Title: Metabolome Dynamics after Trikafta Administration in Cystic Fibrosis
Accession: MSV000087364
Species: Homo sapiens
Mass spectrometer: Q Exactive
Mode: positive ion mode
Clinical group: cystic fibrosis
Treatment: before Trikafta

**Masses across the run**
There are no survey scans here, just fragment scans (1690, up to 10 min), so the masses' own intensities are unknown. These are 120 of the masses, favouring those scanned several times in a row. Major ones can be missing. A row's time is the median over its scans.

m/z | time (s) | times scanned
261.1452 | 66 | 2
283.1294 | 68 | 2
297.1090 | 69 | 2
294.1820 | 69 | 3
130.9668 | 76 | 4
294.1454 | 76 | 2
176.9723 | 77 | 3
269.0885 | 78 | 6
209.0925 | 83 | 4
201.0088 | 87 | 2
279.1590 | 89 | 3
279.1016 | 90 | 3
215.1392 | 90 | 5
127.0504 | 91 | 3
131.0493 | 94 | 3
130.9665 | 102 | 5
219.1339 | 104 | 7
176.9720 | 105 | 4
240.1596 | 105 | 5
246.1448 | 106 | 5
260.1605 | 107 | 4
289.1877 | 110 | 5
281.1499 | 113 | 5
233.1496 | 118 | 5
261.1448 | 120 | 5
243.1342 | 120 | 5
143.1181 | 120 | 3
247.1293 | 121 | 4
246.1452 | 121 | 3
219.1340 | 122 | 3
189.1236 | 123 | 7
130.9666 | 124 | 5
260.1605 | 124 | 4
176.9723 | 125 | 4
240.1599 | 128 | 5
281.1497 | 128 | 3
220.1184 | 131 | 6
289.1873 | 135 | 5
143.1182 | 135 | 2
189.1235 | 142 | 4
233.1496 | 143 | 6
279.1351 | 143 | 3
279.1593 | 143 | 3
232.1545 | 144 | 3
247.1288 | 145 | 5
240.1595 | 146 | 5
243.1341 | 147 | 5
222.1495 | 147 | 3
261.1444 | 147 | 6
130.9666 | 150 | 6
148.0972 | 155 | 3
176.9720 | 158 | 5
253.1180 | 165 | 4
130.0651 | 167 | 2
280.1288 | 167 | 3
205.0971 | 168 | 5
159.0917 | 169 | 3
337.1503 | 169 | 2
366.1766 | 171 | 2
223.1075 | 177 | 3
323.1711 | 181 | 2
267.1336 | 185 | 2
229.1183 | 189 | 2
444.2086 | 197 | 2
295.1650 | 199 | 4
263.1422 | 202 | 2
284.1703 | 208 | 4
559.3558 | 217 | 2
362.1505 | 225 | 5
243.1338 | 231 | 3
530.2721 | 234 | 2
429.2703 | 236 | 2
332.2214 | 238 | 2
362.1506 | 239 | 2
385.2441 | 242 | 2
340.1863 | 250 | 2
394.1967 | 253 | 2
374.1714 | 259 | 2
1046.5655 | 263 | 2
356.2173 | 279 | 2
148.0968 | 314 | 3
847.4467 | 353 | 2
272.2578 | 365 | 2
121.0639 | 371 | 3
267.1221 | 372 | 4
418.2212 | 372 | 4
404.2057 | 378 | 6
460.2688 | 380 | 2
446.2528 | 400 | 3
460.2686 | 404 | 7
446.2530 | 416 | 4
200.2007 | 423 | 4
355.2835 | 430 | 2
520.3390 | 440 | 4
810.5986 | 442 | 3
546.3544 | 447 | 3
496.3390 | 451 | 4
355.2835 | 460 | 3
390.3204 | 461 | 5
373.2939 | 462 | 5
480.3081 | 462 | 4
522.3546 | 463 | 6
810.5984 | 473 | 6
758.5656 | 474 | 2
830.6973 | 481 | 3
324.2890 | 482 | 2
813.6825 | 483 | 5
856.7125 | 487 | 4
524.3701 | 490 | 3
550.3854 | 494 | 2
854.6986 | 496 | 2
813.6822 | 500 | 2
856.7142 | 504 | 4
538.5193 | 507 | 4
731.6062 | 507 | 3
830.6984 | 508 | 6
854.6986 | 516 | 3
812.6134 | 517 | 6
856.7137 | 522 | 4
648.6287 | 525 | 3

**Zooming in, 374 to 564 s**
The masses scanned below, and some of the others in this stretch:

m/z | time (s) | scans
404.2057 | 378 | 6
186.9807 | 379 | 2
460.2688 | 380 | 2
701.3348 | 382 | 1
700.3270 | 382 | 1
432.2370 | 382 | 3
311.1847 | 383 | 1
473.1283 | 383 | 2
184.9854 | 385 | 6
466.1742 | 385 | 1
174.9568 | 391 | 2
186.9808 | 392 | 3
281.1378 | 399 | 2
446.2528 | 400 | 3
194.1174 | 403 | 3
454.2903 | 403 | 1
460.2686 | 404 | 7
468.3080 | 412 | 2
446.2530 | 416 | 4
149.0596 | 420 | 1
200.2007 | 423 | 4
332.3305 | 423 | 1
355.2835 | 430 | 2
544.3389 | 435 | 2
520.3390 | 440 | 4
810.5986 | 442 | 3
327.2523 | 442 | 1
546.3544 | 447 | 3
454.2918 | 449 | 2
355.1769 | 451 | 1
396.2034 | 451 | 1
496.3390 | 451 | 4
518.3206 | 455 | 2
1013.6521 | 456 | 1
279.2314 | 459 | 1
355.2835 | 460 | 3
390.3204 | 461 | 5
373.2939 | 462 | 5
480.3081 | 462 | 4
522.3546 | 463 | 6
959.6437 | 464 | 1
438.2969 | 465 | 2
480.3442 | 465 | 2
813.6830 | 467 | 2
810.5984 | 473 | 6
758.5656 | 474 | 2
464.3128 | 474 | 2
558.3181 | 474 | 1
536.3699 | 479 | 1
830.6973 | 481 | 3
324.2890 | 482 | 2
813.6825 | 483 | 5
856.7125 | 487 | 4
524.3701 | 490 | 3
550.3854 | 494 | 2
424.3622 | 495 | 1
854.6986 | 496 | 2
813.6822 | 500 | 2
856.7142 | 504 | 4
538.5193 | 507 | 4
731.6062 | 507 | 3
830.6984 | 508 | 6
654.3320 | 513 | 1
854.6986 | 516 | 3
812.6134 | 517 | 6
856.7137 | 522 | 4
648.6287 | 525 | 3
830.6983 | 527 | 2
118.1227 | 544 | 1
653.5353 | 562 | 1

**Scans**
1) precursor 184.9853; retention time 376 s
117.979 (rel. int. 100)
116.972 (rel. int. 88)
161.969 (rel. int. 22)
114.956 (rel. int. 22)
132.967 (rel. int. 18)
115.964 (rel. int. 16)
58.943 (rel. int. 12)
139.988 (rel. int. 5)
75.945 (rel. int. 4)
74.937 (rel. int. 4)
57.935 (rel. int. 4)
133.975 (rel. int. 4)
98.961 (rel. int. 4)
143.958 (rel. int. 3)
Likely inorganic or metal-containing ion.

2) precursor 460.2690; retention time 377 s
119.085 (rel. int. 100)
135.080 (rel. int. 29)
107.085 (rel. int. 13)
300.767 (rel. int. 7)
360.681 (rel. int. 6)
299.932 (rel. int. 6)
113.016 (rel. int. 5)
Best ion formula, uncertain: C26H38NO6+. A better scan would help confirm this.
Annotated peaks: m/z 107.085 C8H11+; m/z 119.085 C9H11+; m/z 135.080 C9H11O+

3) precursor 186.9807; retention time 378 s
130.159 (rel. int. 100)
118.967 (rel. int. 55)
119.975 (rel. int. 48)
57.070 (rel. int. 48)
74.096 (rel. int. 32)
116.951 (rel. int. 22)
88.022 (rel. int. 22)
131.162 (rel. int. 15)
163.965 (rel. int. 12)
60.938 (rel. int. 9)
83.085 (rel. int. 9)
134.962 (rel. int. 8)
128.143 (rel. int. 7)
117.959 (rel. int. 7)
Likely inorganic or metal-containing ion. A better scan would help confirm this.

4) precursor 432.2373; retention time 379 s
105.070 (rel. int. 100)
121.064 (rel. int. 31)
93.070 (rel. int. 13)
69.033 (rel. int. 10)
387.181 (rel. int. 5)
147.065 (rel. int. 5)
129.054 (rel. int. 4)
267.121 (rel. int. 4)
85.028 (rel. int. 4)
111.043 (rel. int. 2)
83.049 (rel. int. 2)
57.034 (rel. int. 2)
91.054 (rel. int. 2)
Best ion formula, uncertain: C24H34NO6+.
Annotated peaks: m/z 69.033 C4H5O+; m/z 93.070 C7H9+; m/z 105.070 C8H9+; m/z 121.064 C8H9O+; m/z 129.054 C6H9O3+; m/z 147.065 C6H11O4+; m/z 267.121 C14H19O5+ loss of C10H15NO; m/z 387.181 C22H27O6+ loss of C2H7N

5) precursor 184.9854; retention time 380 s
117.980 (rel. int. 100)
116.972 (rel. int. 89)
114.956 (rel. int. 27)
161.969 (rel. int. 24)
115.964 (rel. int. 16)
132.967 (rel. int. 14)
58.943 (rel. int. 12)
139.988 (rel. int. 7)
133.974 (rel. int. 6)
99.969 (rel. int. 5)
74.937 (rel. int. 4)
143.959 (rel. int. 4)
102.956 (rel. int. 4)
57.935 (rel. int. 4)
Likely inorganic or metal-containing ion.

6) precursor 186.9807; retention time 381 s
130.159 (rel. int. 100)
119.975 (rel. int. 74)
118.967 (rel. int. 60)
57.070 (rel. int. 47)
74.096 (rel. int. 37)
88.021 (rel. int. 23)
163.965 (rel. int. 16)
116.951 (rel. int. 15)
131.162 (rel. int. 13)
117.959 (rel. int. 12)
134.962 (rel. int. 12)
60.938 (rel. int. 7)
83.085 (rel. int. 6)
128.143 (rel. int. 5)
Likely inorganic or metal-containing ion. A better scan would help confirm this.

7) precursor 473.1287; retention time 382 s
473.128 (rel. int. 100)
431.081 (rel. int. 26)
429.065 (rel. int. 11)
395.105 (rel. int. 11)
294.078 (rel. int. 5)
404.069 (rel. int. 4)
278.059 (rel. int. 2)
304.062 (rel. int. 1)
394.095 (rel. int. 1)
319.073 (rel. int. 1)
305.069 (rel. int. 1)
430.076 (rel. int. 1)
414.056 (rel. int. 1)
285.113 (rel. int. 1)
C27H22Cl2N4, seen as [M+H]+. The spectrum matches Clofazimine, CC(C)N=c1cc2n(-c3ccc(Cl)cc3)c3ccccc3nc-2cc1Nc1ccc(Cl)cc1 (MSI level 2). Class: Organoheterocyclic compounds > Diazanaphthalenes.
Annotated peaks: m/z 285.113 C18H13N4+ loss of C9H10Cl2; m/z 294.078 C17H13ClN3+ loss of C10H10ClN; m/z 304.062 C18H11ClN3+ loss of C9H12ClN; m/z 319.073 C18H12ClN4+ loss of C9H11Cl; m/z 404.069 C23H16Cl2N3+ loss of C4H7N; m/z 429.065 C24H15Cl2N4+ loss of C3H8; m/z 431.081 C24H17Cl2N4+ loss of C3H6; m/z 473.128 C27H23Cl2N4+ precursor

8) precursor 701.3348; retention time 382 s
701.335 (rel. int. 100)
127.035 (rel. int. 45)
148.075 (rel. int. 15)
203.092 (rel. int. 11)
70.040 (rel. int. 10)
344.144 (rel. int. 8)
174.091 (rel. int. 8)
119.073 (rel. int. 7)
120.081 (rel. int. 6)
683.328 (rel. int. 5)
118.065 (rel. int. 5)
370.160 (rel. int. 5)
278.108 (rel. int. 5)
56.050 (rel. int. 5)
Posaconazole, C37H42F2N8O4, [M+H]+, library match (level 2). SMILES CCC(C(C)O)n1ncn(-c2ccc(N3CCN(c4ccc(OCC5COC(Cn6cncn6)(c6ccc(F)cc6F)C5)cc4)CC3)cc2)c1=O Stereochemistry is not determined. Compound class: Diazinanes.
Annotated peaks: m/z 56.050 C3H6N+; m/z 120.081 C8H10N+; m/z 148.075 C9H10NO+; m/z 203.092 C10H11N4O+; m/z 701.335 C37H43F2N8O4+ precursor

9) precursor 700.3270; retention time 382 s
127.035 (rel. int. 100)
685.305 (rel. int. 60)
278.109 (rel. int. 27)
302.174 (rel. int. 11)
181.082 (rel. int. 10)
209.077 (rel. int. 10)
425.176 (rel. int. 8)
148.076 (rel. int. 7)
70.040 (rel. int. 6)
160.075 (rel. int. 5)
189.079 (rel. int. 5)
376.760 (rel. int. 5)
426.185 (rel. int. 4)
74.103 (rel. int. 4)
Tentative: Posaconazole (C37H42F2N8O4, [M]+), CCC(C(C)O)n1ncn(-c2ccc(N3CCN(c4ccc(OCC5COC(Cn6cncn6)(c6ccc(F)cc6F)C5)cc4)CC3)cc2)c1=O, or a close isomer.
Annotated peaks: m/z 685.305 C36H39F2N8O4+ loss of CH3

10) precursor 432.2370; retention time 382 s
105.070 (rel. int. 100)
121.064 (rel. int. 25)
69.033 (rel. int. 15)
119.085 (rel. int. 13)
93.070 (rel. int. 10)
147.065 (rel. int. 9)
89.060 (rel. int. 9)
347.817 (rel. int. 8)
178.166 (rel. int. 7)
Best ion formula, uncertain: C24H34NO6+.
Annotated peaks: m/z 69.033 C4H5O+; m/z 93.070 C7H9+; m/z 105.070 C8H9+; m/z 119.085 C9H11+; m/z 121.064 C8H9O+; m/z 147.065 C6H11O4+

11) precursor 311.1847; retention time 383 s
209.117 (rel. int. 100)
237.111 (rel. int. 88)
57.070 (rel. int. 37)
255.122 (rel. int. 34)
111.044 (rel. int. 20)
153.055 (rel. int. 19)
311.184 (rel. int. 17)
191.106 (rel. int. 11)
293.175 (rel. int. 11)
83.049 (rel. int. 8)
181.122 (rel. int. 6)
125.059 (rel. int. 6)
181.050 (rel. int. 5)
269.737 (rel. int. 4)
Ion formula C17H27O5+; adduct and structure open.
Annotated peaks: m/z 57.070 C4H9+; m/z 83.049 C5H7O+; m/z 111.044 C6H7O2+; m/z 125.059 C7H9O2+ loss of C10H18O3; m/z 153.055 C8H9O3+ loss of C9H18O2; m/z 181.050 C9H9O4+ loss of C8H18O; m/z 181.122 C11H17O2+ loss of C6H10O3; m/z 191.106 C12H15O2+ loss of C5H12O3; m/z 209.117 C12H17O3+ loss of C5H10O2; m/z 237.111 C13H17O4+ loss of C4H10O; m/z 255.122 C13H19O5+ loss of C4H8; m/z 293.175 C17H25O4+ loss of H2O; m/z 311.184 C17H27O5+ precursor

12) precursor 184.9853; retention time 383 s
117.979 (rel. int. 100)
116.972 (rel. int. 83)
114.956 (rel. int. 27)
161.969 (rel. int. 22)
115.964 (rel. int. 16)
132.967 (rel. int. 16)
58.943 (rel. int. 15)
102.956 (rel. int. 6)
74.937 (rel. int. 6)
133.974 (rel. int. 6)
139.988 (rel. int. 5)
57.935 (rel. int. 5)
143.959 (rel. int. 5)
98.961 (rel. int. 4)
Likely inorganic or metal-containing ion.

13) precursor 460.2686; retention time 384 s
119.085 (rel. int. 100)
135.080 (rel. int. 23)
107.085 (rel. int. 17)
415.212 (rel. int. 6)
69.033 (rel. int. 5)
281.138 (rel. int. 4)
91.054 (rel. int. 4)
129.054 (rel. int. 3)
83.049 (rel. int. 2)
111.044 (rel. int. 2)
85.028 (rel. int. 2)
Best ion formula, uncertain: C26H38NO6+. A better scan would help confirm this.
Annotated peaks: m/z 69.033 C4H5O+; m/z 107.085 C8H11+; m/z 119.085 C9H11+; m/z 135.080 C9H11O+; m/z 415.212 C24H31O6+ loss of C2H7N

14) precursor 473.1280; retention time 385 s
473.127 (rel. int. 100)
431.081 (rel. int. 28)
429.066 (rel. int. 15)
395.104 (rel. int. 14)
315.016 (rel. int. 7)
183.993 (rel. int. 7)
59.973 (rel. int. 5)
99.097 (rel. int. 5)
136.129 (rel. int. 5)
[M+H]+ of C27H22Cl2N4; best candidate, uncertain: Clofazimine, CC(C)N=c1cc2n(-c3ccc(Cl)cc3)c3ccccc3nc-2cc1Nc1ccc(Cl)cc1.
Annotated peaks: m/z 395.104 C24H16ClN4+ loss of C3H7Cl; m/z 429.066 C24H15Cl2N4+ loss of C3H8; m/z 431.081 C24H17Cl2N4+ loss of C3H6; m/z 473.127 C27H23Cl2N4+ precursor
Structure candidates for C27H22Cl2N4 [M+H]+, most likely first: Clofazimine, CC(C)N=c1cc2n(-c3ccc(Cl)cc3)c3ccccc3nc-2cc1Nc1ccc(Cl)cc1: 62%; N,5-bis(2-chlorophenyl)-3-propan-2-yliminophenazin-2-amine, CC(C)N=c1cc2n(-c3ccccc3Cl)c3ccccc3nc-2cc1Nc1ccccc1Cl: 4%; N,5-bis(4-chlorophenyl)-3-propyliminophenazin-2-amine, CCCN=c1cc2n(-c3ccc(Cl)cc3)c3ccccc3nc-2cc1Nc1ccc(Cl)cc1: 3%; something else: 31%

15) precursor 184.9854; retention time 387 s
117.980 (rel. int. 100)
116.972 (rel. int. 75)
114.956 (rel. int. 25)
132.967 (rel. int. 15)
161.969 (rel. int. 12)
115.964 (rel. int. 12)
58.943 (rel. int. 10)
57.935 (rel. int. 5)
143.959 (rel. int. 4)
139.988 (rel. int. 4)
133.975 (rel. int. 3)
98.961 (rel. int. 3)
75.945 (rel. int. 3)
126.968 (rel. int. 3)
Likely inorganic or metal-containing ion.

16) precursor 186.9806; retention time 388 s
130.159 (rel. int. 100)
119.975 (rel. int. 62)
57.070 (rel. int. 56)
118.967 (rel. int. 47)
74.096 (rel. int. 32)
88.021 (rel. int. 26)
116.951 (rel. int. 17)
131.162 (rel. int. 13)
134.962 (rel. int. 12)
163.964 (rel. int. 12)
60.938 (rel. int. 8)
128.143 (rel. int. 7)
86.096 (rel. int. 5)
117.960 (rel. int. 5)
Likely inorganic or metal-containing ion. A better scan would help confirm this.

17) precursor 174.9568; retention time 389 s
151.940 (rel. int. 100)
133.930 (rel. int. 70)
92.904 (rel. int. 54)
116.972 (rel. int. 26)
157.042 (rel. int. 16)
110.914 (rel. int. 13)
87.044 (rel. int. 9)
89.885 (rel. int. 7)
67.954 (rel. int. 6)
Likely inorganic or metal-containing ion.

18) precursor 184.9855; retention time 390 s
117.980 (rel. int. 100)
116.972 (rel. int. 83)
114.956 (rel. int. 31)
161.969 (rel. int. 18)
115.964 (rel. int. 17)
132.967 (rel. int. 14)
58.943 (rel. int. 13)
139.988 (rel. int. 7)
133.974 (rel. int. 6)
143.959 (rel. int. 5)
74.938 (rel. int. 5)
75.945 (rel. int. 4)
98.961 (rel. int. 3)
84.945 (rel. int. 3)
Likely inorganic or metal-containing ion.

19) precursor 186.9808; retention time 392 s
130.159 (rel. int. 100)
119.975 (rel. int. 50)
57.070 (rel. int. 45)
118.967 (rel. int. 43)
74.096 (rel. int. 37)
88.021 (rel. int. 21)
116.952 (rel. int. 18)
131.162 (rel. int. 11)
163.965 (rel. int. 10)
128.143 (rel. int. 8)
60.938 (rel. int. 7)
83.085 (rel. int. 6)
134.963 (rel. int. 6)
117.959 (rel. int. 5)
Likely inorganic or metal-containing ion. A better scan would help confirm this.

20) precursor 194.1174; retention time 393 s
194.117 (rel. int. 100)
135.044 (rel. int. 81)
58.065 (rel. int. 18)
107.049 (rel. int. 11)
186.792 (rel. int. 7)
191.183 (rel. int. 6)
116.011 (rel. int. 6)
[M]+ of C11H16NO2; best candidate, uncertain: (4-carboxyphenyl)methyl-trimethylazanium, C[N+](C)(C)Cc1ccc(C(=O)O)cc1.
Annotated peaks: m/z 58.065 C3H8N+ loss of C8H8O2; m/z 107.049 C7H7O+ loss of C4H9NO; m/z 135.044 C8H7O2+ loss of C3H9N; m/z 194.117 C11H16NO2+ precursor
Structure candidates for C11H16NO2 [M]+, most likely first: (4-carboxyphenyl)methyl-trimethylazanium, C[N+](C)(C)Cc1ccc(C(=O)O)cc1: 57%; (3-carboxyphenyl)methyl-trimethylazanium, C[N+](C)(C)Cc1cccc(C(=O)O)c1: 6%; something else: 37%

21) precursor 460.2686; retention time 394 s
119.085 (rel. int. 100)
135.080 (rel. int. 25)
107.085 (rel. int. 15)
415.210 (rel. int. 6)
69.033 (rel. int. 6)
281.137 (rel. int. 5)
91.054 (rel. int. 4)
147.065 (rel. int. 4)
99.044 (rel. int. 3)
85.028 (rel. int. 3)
Formula candidates: C26H38NO6+, score 0.74. Assuming C26H38NO6+: assigned ions: 415.210 C24H31O6+, 281.137 C15H21O5+, 135.080 C9H11O+, 119.085 C9H11+, 107.085 C8H11+, 91.054 C7H7+, 69.033 C4H5O+. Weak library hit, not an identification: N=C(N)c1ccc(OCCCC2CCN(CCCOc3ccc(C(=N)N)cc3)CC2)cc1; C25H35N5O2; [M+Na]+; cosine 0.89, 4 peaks.

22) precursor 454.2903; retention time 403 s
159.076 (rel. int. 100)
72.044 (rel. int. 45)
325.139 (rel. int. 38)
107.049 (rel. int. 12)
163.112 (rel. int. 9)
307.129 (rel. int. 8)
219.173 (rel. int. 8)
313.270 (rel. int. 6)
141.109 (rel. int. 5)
C23H40N3O6+; most likely C23H36N2O6 as [M+NH4]+. No structure assigned. Likely class: Carboxylic acids and derivatives.
Annotated peaks: m/z 72.044 C3H6NO+; m/z 107.049 C7H7O+; m/z 159.076 C6H11N2O3+; m/z 163.112 C11H15O+; m/z 219.173 C15H23O+; m/z 325.139 C15H21N2O6+ loss of C8H19N
Structure candidates for C23H36N2O6 [M+NH4]+, most likely first: CC(C)(C)c1cc(CCC(=O)OCCNC(=O)C(=O)NCCO)cc(C(C)(C)C)c1O (in silico): 23%; something else: 77%

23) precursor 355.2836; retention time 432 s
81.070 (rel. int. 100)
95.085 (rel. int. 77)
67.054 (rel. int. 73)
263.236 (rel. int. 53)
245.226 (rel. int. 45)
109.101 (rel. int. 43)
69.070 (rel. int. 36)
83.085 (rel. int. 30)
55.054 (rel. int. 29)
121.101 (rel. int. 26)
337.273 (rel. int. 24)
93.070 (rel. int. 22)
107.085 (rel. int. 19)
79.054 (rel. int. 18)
C21H39O4+; most likely C21H38O4 as [M+H]+. No structure assigned.
Annotated peaks: m/z 55.054 C4H7+; m/z 67.054 C5H7+; m/z 69.070 C5H9+; m/z 79.054 C6H7+; m/z 81.070 C6H9+; m/z 83.085 C6H11+; m/z 93.070 C7H9+; m/z 95.085 C7H11+; m/z 107.085 C8H11+; m/z 109.101 C8H13+; m/z 121.101 C9H13+; m/z 245.226 C18H29+; m/z 263.236 C18H31O+ loss of C3H8O3; m/z 337.273 C21H37O3+ loss of H2O

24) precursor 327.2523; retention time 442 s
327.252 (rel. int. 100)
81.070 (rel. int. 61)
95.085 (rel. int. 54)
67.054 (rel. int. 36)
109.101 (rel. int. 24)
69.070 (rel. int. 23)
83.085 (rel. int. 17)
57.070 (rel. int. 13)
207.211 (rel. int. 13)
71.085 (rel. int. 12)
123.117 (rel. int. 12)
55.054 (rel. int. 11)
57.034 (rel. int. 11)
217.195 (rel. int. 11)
Ion formula C19H35O4+; adduct and structure open.
Annotated peaks: m/z 55.054 C4H7+; m/z 57.034 C3H5O+; m/z 57.070 C4H9+; m/z 67.054 C5H7+; m/z 69.070 C5H9+; m/z 71.085 C5H11+; m/z 81.070 C6H9+; m/z 83.085 C6H11+; m/z 95.085 C7H11+; m/z 109.101 C8H13+; m/z 123.117 C9H15+; m/z 207.211 C15H27+ loss of C4H8O4; m/z 217.195 C16H25+; m/z 327.252 C19H35O4+ precursor

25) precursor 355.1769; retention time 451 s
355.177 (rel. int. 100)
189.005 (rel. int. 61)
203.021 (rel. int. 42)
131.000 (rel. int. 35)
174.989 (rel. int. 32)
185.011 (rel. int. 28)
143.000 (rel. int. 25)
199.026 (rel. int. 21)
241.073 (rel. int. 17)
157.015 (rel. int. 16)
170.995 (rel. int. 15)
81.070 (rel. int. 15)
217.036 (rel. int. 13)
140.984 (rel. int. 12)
Formula candidates: C17H28N2O4P+, score 0.89. If right, neutral C17H27N2O4P, [M+H]+. Assuming C17H28N2O4P+: peaks explained: 241.073 C10H14N2O3P+, 217.036 C7H10N2O4P+, 203.021 C6H8N2O4P+, 199.026 C7H8N2O3P+, 189.005 C5H6N2O4P+, 185.011 C6H6N2O3P+, 174.989 C4H4N2O4P+, 170.995 C5H4N2O3P+, 81.070 C6H9+.

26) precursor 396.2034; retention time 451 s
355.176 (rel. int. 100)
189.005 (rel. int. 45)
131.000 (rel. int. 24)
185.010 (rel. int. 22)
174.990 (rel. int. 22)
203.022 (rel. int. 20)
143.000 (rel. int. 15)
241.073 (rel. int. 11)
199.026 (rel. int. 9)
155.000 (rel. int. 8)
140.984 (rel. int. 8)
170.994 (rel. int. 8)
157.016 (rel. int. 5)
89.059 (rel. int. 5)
Likely metal adduct ion.

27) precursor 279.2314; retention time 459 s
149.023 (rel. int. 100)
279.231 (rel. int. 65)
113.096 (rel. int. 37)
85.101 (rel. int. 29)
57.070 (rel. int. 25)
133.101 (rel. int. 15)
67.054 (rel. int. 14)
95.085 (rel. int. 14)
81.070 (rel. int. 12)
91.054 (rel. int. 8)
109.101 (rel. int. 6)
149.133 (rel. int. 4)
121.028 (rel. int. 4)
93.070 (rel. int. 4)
Ion formula C18H31O2+; adduct and structure open. Likely class: Fatty Acyls.
Annotated peaks: m/z 57.070 C4H9+; m/z 67.054 C5H7+; m/z 81.070 C6H9+ loss of C12H22O2; m/z 85.101 C6H13+ loss of C12H18O2; m/z 91.054 C7H7+ loss of C11H24O2; m/z 95.085 C7H11+ loss of C11H20O2; m/z 109.101 C8H13+ loss of C10H18O2; m/z 113.096 C7H13O+ loss of C11H18O; m/z 133.101 C10H13+ loss of C8H18O2; m/z 149.133 C11H17+ loss of C7H14O2; m/z 279.231 C18H31O2+ precursor

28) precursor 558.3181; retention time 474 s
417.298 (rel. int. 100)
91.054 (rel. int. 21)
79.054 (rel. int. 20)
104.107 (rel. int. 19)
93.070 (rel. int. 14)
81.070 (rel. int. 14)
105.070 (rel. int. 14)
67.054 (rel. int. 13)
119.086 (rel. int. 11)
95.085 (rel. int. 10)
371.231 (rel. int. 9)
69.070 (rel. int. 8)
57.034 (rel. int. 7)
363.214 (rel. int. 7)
C28H49NO8P+; most likely C28H48NO8P as [M+H]+. No structure assigned. Likely class: Glycerophospholipids.
Annotated peaks: m/z 57.034 C3H5O+; m/z 67.054 C5H7+; m/z 69.070 C5H9+; m/z 79.054 C6H7+; m/z 81.070 C6H9+; m/z 91.054 C7H7+; m/z 93.070 C7H9+; m/z 95.085 C7H11+; m/z 104.107 C5H14NO+; m/z 105.070 C8H9+; m/z 119.086 C9H11+; m/z 417.298 C26H41O4+ loss of C2H8NO4P

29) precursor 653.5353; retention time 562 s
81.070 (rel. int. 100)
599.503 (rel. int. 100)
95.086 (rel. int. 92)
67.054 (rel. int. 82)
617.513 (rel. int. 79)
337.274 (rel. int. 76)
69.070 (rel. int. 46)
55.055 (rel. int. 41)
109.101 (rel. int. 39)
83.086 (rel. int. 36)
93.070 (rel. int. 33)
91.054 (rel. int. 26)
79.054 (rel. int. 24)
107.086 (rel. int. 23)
Best ion formula, uncertain: C39H73O7+.
Annotated peaks: m/z 55.055 C4H7+; m/z 67.054 C5H7+; m/z 69.070 C5H9+; m/z 79.054 C6H7+; m/z 81.070 C6H9+; m/z 83.086 C6H11+; m/z 91.054 C7H7+; m/z 93.070 C7H9+; m/z 95.086 C7H11+; m/z 107.086 C8H11+; m/z 109.101 C8H13+; m/z 337.274 C21H37O3+; m/z 599.503 C39H67O4+ loss of 3 H2O; m/z 617.513 C39H69O5+ loss of 2 H2O

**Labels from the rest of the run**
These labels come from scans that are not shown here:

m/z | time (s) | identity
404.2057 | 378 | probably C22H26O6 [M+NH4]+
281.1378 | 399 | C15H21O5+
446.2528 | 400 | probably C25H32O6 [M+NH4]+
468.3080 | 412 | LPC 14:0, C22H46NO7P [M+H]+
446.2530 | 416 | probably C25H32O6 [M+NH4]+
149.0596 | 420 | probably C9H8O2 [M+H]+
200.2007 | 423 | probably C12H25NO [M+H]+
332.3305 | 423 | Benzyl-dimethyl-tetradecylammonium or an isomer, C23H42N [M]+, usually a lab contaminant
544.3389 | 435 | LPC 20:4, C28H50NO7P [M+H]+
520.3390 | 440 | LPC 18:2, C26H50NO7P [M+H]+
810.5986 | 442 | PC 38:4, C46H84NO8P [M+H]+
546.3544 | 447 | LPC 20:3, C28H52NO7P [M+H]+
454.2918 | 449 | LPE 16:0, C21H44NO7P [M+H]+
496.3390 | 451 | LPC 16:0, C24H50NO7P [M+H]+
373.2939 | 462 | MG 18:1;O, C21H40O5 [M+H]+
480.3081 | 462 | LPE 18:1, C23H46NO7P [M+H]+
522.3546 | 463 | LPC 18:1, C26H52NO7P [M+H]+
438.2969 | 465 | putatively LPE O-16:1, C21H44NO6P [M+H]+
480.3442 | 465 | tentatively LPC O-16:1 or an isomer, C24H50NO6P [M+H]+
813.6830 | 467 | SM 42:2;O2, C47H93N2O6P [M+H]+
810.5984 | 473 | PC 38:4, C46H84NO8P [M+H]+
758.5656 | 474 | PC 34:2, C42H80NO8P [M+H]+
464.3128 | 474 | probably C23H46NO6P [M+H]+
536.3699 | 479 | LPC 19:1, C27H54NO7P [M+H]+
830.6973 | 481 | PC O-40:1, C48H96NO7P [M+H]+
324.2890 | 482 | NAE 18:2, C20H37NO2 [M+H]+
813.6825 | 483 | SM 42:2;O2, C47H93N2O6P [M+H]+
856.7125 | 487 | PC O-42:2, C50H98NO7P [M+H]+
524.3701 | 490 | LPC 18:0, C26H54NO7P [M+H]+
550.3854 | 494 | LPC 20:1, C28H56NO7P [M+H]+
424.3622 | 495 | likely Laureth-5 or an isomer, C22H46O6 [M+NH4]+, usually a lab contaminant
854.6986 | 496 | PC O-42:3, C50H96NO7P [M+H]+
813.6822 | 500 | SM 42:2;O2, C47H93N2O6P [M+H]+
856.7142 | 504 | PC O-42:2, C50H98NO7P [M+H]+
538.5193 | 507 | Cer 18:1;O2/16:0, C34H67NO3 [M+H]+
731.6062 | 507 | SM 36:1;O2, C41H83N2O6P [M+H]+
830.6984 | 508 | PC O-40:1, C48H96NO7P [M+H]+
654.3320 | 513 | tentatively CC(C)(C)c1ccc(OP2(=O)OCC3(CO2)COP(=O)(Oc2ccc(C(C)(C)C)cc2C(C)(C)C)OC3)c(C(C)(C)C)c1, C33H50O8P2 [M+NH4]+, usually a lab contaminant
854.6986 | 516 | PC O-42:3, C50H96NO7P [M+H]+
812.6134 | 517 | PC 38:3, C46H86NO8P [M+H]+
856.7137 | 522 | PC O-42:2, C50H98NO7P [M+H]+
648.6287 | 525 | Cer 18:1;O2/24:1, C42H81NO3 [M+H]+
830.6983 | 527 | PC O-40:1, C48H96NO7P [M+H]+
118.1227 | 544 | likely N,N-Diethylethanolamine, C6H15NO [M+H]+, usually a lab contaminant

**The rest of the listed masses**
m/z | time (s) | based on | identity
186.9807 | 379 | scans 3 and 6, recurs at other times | probably an inorganic or metal-containing ion (perhaps background, or a peak's tail)
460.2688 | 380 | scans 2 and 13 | tentatively C26H38NO6+
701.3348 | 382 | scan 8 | putatively Posaconazole, C37H42F2N8O4 [M+H]+
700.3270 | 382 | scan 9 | tentatively Posaconazole or an isomer, C37H42F2N8O4 [M]+
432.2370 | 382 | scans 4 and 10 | tentatively C24H34NO6+
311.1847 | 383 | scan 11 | C17H27O5+
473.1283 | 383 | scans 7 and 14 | putatively Clofazimine, C27H22Cl2N4 [M+H]+
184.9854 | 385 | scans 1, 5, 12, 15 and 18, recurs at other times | probably an inorganic or metal-containing ion (perhaps background, or a peak's tail)
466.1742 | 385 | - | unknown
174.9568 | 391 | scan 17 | probably an inorganic or metal-containing ion
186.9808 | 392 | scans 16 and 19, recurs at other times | probably an inorganic or metal-containing ion (perhaps background, or a peak's tail)
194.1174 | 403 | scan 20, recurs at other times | tentatively (4-carboxyphenyl)methyl-trimethylazanium, C11H16NO2 [M]+, usually a lab contaminant (perhaps background, or a peak's tail)
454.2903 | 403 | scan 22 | probably C23H36N2O6 [M+NH4]+
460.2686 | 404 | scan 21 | unknown
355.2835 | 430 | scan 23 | probably C21H38O4 [M+H]+
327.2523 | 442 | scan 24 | C19H35O4+
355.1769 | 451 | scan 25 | unknown
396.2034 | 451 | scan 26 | probably a metal adduct ion
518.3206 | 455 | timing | probably [M+Na]+ of the molecule that gives 496.3390 (LPC 16:0)
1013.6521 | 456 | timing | probably [2M+Na]+ of the molecule that gives 496.3390 (LPC 16:0)
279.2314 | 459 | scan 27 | C18H31O2+
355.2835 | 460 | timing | probably [M+H-H2O]+ of the molecule that gives 373.2939 (MG 18:1;O)
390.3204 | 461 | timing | probably [M+NH4]+ of the molecule that gives 373.2939 (MG 18:1;O)
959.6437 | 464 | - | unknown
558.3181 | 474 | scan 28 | probably C28H48NO8P [M+H]+
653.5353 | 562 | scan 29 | tentatively C39H73O7+

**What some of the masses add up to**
- At 451 s, 3 masses probably come from one molecule, LPC 16:0 (C24H50NO7P): 496.3390 [M+H]+, 518.3206 [M+Na]+ and 1013.6521 [2M+Na]+.
- At 462 s, 3 masses probably come from one molecule, MG 18:1;O (C21H40O5): 373.2939 [M+H]+, 390.3204 [M+NH4]+ and 355.2835 [M+H-H2O]+.